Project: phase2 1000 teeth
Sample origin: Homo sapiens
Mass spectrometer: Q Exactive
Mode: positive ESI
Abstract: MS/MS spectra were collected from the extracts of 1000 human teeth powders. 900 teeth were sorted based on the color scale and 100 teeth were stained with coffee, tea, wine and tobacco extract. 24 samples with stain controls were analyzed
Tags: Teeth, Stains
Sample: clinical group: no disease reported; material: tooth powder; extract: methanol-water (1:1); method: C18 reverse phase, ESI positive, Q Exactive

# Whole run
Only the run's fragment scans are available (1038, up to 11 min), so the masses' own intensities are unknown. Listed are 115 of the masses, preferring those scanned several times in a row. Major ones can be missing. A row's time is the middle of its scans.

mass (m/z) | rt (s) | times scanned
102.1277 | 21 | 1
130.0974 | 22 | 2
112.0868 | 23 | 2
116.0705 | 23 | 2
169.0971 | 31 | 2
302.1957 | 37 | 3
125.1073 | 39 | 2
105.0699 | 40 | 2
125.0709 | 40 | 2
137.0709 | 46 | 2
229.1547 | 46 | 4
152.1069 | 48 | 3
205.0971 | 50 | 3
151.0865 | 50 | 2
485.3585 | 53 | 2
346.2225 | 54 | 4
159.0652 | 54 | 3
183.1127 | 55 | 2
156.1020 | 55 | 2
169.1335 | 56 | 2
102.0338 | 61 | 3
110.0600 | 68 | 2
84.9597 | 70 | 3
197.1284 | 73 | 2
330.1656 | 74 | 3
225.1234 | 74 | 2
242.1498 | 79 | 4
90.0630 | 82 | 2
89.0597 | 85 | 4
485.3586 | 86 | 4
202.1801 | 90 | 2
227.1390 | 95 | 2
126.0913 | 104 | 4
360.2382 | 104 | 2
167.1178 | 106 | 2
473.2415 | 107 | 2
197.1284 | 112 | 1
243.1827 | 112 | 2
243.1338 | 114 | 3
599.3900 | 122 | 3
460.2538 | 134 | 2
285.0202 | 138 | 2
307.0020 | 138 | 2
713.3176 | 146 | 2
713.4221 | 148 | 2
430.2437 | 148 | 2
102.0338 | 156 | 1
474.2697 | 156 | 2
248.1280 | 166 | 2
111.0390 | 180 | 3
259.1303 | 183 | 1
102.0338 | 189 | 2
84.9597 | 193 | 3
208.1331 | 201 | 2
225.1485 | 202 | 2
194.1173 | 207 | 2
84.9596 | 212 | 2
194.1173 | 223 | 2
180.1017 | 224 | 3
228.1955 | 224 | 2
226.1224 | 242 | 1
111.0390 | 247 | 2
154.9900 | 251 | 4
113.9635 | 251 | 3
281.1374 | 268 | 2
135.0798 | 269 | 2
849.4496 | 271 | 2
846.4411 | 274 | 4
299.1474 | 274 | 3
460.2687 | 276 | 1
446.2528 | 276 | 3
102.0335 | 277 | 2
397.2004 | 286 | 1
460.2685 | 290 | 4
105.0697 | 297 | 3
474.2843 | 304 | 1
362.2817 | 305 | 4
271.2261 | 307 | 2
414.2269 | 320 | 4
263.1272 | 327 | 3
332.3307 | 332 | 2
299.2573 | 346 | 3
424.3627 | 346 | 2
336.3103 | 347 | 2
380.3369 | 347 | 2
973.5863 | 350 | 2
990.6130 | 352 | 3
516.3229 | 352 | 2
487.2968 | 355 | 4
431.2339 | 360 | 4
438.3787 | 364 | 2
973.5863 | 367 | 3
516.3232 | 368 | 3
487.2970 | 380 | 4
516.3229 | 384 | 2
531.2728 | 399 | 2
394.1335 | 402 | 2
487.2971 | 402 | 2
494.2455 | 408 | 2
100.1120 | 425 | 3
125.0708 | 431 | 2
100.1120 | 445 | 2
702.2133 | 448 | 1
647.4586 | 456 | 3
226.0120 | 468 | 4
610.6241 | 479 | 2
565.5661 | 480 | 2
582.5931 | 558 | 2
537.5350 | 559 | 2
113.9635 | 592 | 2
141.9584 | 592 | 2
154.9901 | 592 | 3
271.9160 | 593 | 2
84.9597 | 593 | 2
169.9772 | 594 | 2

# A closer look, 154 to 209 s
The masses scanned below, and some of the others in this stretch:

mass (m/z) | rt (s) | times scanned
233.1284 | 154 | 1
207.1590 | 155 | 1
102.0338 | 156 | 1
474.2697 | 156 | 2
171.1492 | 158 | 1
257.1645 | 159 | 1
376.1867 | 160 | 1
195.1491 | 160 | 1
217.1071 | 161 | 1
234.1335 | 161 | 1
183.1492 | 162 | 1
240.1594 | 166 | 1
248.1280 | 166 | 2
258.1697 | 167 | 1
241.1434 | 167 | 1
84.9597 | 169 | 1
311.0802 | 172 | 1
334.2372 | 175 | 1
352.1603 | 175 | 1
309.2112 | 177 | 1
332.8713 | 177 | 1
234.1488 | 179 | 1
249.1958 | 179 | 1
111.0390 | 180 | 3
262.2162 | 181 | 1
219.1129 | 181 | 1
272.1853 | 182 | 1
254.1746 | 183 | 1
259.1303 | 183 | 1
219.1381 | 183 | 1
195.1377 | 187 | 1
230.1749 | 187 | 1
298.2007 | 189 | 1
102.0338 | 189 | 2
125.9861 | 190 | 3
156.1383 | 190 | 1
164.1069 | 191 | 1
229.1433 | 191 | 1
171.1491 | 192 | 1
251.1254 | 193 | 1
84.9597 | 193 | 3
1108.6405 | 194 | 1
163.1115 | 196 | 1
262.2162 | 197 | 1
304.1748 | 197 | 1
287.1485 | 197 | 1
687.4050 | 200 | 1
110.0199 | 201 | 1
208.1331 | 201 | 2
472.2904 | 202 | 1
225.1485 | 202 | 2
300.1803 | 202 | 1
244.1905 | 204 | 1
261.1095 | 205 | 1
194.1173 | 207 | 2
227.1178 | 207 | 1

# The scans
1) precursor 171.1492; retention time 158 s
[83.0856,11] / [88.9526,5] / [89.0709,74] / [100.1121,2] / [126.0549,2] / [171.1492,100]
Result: Ion C9H19N2O+, likely [M+H]+ of C9H18N2O; structure open. (p = 0.93).
Peaks: 83.0856 = C6H11+ | 89.0709 = C3H9N2O+ | 171.1492 = C9H19N2O+ precursor
Candidates for C9H18N2O [M+H]+, with the chance of each: 2-amino-N-cyclohexylpropanamide, CC(N)C(=O)NC1CCCCC1 0.08 | 2-(methylamino)-N-(1-methylcyclopentyl)acetamide, CNCC(=O)NC1(C)CCCC1 0.04 | 1-Cyclohexyl-3-ethylurea, CCNC(=O)NC1CCCCC1 0.04 | not listed 0.84

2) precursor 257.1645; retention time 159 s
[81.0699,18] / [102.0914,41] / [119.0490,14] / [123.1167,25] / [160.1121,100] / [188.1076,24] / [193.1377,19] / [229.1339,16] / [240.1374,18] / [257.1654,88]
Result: Composition C16H21N2O+; not identified further. (p = 0.97).
Peaks: 81.0699 = C6H9+ | 102.0914 = C5H12NO+ | 119.0490 = C8H7O+ | 123.1167 = C9H15+ | 160.1121 = C11H14N+ | 188.1076 = C12H14NO+ | 229.1339 = C14H17N2O+ | 240.1374 = C16H18NO+ | 257.1654 = C16H21N2O+ precursor

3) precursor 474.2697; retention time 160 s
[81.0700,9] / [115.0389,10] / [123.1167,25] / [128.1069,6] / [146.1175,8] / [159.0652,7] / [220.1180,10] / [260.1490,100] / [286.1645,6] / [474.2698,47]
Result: Ion C23H40NO9+, likely [M+H]+ of C23H39NO9; structure open. (p = 0.94).
Peaks: 81.0700 = C6H9+ | 115.0389 = C5H7O3+ | 123.1167 = C9H15+ | 128.1069 = C7H14NO+ | 146.1175 = C7H16NO2+ | 159.0652 = C7H11O4+ | 220.1180 = C9H18NO5+ | 260.1490 = C12H22NO5+ | 286.1645 = C14H24NO5+ | 474.2698 = C23H40NO9+ precursor
Candidates for C23H39NO9 [M+H]+, with the chance of each: COC(=O)CCC(=O)OCCOCCN1C(C)(C)CC(OC(=O)CCC(=O)OC)CC1(C)C (in silico) 0.22 | not listed 0.78

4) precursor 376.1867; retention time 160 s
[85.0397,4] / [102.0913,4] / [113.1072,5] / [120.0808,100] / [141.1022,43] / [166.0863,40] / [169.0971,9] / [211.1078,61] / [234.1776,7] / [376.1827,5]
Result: Ion C19H26N3O5+, likely [M+H]+ of C19H25N3O5; structure open. (p = 0.98).
Peaks: 85.0397 = C3H5N2O+ | 113.1072 = C6H13N2+ | 120.0808 = C8H10N+ | 141.1022 = C7H13N2O+ | 166.0863 = C9H12NO2+ | 169.0971 = C8H13N2O2+ | 211.1078 = C10H15N2O3+ | 376.1827 = C19H26N3O5+ precursor
Candidates for C19H25N3O5 [M+H]+, with the chance of each: CC(C)CC1NC(=O)C(CC(=O)NC(Cc2ccccc2)C(=O)O)NC1=O (in silico) 0.22 | not listed 0.78

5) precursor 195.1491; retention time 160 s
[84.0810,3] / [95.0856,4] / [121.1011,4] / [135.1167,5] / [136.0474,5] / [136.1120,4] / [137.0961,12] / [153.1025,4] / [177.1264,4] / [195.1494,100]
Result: Composition C11H19N2O+; not identified further. (p = 0.95).
Peaks: 84.0810 = C5H10N+ | 95.0856 = C7H11+ | 121.1011 = C9H13+ | 135.1167 = C10H15+ | 136.1120 = C9H14N+ | 137.0961 = C9H13O+ | 153.1025 = C8H13N2O+ | 195.1494 = C11H19N2O+ precursor

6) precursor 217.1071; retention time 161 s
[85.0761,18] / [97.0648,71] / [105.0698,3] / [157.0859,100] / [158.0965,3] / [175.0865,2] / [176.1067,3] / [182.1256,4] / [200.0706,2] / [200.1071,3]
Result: Composition C10H17O5+; not identified further. (p = 0.95).
Peaks: 97.0648 = C6H9O+ | 157.0859 = C8H13O3+

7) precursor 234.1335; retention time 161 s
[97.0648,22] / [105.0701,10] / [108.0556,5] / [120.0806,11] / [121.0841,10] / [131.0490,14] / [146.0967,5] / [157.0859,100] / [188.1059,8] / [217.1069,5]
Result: Ion C10H20NO5+, likely [M+NH4]+ of C10H16O5; structure open. (p = 0.98).
Peaks: 97.0648 = C6H9O+ | 105.0701 = C8H9+ | 131.0490 = C9H7O+ | 157.0859 = C8H13O3+ | 217.1069 = C10H17O5+

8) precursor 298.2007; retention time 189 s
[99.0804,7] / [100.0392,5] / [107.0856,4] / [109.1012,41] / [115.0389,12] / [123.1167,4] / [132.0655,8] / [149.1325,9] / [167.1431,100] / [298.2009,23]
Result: Best ion formula, uncertain: C16H28NO4+. (p = 0.85).
Peaks: 99.0804 = C6H11O+ | 100.0392 = C4H6NO2+ | 107.0856 = C8H11+ | 109.1012 = C8H13+ | 115.0389 = C5H7O3+ | 132.0655 = C5H10NO3+ | 149.1325 = C11H17+ | 167.1431 = C11H19O+ | 298.2009 = C16H28NO4+ precursor

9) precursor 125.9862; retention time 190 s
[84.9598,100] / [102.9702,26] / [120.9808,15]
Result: Likely calcium adduct ion: CaC3H4NO2+. (p = 0.65)

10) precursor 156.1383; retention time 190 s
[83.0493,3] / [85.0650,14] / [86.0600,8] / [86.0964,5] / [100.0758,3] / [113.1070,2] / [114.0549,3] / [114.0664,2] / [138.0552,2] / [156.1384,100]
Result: Ion C9H18NO+, likely [M+H]+ of C9H17NO; structure open. (p = 0.72).
Peaks: 83.0493 = C5H7O+ | 85.0650 = C5H9O+ | 86.0600 = C4H8NO+ | 86.0964 = C5H12N+ | 100.0758 = C5H10NO+ | 156.1384 = C9H18NO+ precursor

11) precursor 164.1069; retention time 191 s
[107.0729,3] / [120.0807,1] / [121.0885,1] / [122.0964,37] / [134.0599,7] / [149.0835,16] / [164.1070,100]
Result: Likely 1-[4-(dimethylamino)phenyl]ethanone, CC(=O)c1ccc(N(C)C)cc1 (C10H13NO, [M+H]+). (p = 0.72).
Peaks: 122.0964 = C8H12N+ | 134.0599 = C8H8NO+ | 149.0835 = C9H11NO+• | 164.1070 = C10H14NO+ precursor
Candidates for C10H13NO [M+H]+, with the chance of each: 1-[4-(dimethylamino)phenyl]ethanone, CC(=O)c1ccc(N(C)C)cc1 0.72 | 1-[3-(dimethylamino)phenyl]ethanone, CC(=O)c1cccc(N(C)C)c1 0.06 | not listed 0.22

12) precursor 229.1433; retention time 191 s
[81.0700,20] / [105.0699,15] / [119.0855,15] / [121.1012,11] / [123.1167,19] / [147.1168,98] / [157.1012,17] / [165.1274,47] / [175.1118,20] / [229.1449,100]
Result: Level 3: C12H20O4 | [M+H]+ | FA 12:2;O2 or isomer.
Peaks: 81.0700 = C6H9+ | 105.0699 = C8H9+ | 119.0855 = C9H11+ | 121.1012 = C9H13+ | 123.1167 = C9H15+ | 147.1168 = C11H15+ | 157.1012 = C12H13+ | 165.1274 = C11H17O+ | 175.1118 = C12H15O+ | 229.1449 = C12H21O4+ precursor

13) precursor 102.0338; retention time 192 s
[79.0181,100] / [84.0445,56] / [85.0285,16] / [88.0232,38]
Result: No confident formula. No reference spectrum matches.

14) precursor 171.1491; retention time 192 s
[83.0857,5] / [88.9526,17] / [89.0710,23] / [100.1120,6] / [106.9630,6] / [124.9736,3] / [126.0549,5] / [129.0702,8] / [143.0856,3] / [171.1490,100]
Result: Ion C9H19N2O+, likely [M+H]+ of C9H18N2O; structure open.

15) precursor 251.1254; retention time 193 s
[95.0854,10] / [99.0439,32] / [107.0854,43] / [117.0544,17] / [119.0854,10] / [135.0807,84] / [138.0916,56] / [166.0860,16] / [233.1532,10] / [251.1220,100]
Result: Elutes with scan 12, and together they fit one molecule, C12H20O4, as [M+H]+ there and [M+Na]+ here. Without that clue: Low-mass fragments fit 117.0544 C5H9O3+, 107.0854 C8H11+, 95.0854 C7H11+. No confident formula. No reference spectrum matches.

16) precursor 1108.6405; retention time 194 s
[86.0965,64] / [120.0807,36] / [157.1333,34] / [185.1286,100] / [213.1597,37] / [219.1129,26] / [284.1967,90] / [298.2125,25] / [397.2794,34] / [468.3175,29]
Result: Low-mass fragments fit 120.0807 C8H10N+, 86.0965 C5H12N+. No confident formula. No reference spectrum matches.

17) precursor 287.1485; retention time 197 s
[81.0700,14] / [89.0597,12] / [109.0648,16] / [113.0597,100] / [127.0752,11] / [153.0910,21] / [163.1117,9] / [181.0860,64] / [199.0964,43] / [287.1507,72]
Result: Best ion formula, uncertain: C14H23O6+. The call may need more than this one scan. (p = 0.64).
Peaks: 81.0700 = C6H9+ | 89.0597 = C4H9O2+ | 109.0648 = C7H9O+ | 113.0597 = C6H9O2+ | 127.0752 = C7H11O2+ | 153.0910 = C9H13O2+ | 163.1117 = C11H15O+ | 181.0860 = C10H13O3+ | 199.0964 = C10H15O4+ | 287.1507 = C14H23O6+ precursor
Candidates for C14H22O6 [M+H]+, with the chance of each: C=C(C)C(=O)OCCOCCOCCOC(=O)C(=C)C 0.37 | not listed 0.63

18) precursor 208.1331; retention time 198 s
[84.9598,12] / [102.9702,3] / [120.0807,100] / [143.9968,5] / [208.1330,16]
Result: Best ion formula, uncertain: C12H18NO2+. (p = 0.81).
Peaks: 120.0807 = C8H10N+ | 208.1330 = C12H18NO2+ precursor

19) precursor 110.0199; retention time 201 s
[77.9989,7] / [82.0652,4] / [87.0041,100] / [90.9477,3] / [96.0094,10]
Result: Reads as inorganic or metal-containing ion. A better scan would help confirm this. (p = 0.90)

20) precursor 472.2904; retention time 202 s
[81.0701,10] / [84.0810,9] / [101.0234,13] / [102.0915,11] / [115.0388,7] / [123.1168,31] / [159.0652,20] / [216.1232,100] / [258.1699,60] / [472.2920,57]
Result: Ranked ion formulas (unconfirmed): C24H42NO8+ 0.51. Under C24H42NO8+: assigned ions: 258.1699 C13H24NO4+, 216.1232 C10H18NO4+, 159.0652 C7H11O4+, 123.1168 C9H15+, 115.0388 C5H7O3+, 101.0234 C4H5O3+, 81.0701 C6H9+. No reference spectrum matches.

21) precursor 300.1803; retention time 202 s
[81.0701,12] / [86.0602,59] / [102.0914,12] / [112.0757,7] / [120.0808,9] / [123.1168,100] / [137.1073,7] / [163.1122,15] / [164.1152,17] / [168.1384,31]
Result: Best ion formula, uncertain: C15H26NO5+. (p = 0.51).
Peaks: 81.0701 = C6H9+ | 86.0602 = C4H8NO+ | 102.0914 = C5H12NO+ | 112.0757 = C6H10NO+ | 120.0808 = C8H10N+ | 123.1168 = C9H15+ | 163.1122 = C11H15O+ | 168.1384 = C10H18NO+

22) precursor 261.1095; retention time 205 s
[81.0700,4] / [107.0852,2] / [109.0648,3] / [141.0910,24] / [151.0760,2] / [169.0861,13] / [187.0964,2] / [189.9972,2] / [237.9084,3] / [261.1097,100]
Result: Best ion formula, uncertain: C13H18NaO4+. A better scan would help confirm this. (p = 0.68).
Peaks: 81.0700 = C6H9+ | 107.0852 = C8H11+ | 109.0648 = C7H9O+ | 141.0910 = C8H13O2+ | 151.0760 = C9H11O2+ | 169.0861 = C9H13O3+ | 187.0964 = C9H15O4+ | 261.1097 = C13H18NaO4+ precursor

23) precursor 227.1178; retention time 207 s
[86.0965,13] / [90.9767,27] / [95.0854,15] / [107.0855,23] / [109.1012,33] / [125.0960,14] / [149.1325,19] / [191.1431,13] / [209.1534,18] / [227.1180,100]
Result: Low-mass fragments fit 149.1325 C11H17+, 109.1012 C8H13+, 107.0855 C8H11+, 95.0854 C7H11+, 86.0965 C5H12N+. No confident formula. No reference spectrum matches.

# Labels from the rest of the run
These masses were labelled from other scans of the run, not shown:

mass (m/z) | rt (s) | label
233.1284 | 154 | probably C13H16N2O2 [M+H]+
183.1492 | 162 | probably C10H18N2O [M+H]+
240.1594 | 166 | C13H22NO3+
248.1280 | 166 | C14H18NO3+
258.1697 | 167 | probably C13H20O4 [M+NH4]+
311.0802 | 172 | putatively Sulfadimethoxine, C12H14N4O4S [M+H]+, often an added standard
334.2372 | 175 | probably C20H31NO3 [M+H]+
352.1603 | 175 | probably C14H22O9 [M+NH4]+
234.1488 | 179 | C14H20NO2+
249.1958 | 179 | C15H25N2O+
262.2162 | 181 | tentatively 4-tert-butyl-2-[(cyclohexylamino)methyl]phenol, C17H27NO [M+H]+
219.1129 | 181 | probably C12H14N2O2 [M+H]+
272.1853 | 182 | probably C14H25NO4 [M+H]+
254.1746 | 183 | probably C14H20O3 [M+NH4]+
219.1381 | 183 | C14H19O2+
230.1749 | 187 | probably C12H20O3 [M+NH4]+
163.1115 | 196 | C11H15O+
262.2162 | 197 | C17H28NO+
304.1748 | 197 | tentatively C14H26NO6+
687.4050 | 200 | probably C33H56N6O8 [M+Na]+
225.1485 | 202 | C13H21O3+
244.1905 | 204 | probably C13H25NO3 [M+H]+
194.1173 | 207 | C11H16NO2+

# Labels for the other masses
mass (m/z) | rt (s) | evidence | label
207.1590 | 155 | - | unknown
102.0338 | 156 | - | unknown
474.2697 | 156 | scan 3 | probably C23H39NO9 [M+H]+
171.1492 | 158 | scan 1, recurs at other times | probably C9H18N2O [M+H]+ (perhaps background, or a peak's tail)
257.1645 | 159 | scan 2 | C16H21N2O+
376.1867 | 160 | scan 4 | probably C19H25N3O5 [M+H]+
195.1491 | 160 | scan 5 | C11H19N2O+
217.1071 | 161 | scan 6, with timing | probably [M+H]+ of the molecule that gives 234.1335 (C10H16O5)
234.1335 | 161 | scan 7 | probably C10H16O5 [M+NH4]+
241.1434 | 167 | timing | probably [M+H]+ of the molecule that gives 258.1697 (C13H20O4)
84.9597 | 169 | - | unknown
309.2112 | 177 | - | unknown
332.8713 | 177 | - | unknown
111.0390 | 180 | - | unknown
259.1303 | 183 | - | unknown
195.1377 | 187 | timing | probably [M+H-H2O]+ of the molecule that gives 230.1749 (C12H20O3)
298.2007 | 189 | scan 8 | tentatively C16H28NO4+
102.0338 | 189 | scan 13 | unknown
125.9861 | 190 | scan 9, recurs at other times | probably a calcium adduct ion (perhaps background, or a peak's tail)
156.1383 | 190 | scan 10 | probably C9H17NO [M+H]+
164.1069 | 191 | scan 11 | likely 1-[4-(dimethylamino)phenyl]ethanone, C10H13NO [M+H]+
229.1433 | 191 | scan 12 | tentatively FA 12:2;O2 or an isomer, C12H20O4 [M+H]+
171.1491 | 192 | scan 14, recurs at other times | probably C9H18N2O [M+H]+ (perhaps background, or a peak's tail)
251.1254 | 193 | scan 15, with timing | probably [M+Na]+ of the molecule that gives 229.1433 (tentatively FA 12:2;O2 or an isomer)
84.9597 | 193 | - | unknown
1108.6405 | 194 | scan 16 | unknown
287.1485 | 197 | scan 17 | tentatively C14H23O6+
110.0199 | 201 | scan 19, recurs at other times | probably an inorganic or metal-containing ion (perhaps background, or a peak's tail)
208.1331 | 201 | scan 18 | tentatively C12H18NO2+
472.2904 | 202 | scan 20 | unknown
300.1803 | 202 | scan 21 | tentatively C15H26NO5+
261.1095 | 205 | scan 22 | tentatively C13H18NaO4+
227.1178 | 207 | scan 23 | unknown

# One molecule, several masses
- At 161 s, 2 masses probably come from one molecule, C10H16O5: 234.1335 [M+NH4]+ and 217.1071 [M+H]+.
- At 167 s, 2 masses probably come from one molecule, C13H20O4: 258.1697 [M+NH4]+ and 241.1434 [M+H]+.
- At 187 s, 2 masses probably come from one molecule, C12H20O3: 230.1749 [M+NH4]+ and 195.1377 [M+H-H2O]+.
- At 191 s, 2 masses probably come from one molecule, tentatively FA 12:2;O2 or an isomer (C12H20O4): 229.1433 [M+H]+ and 251.1254 [M+Na]+.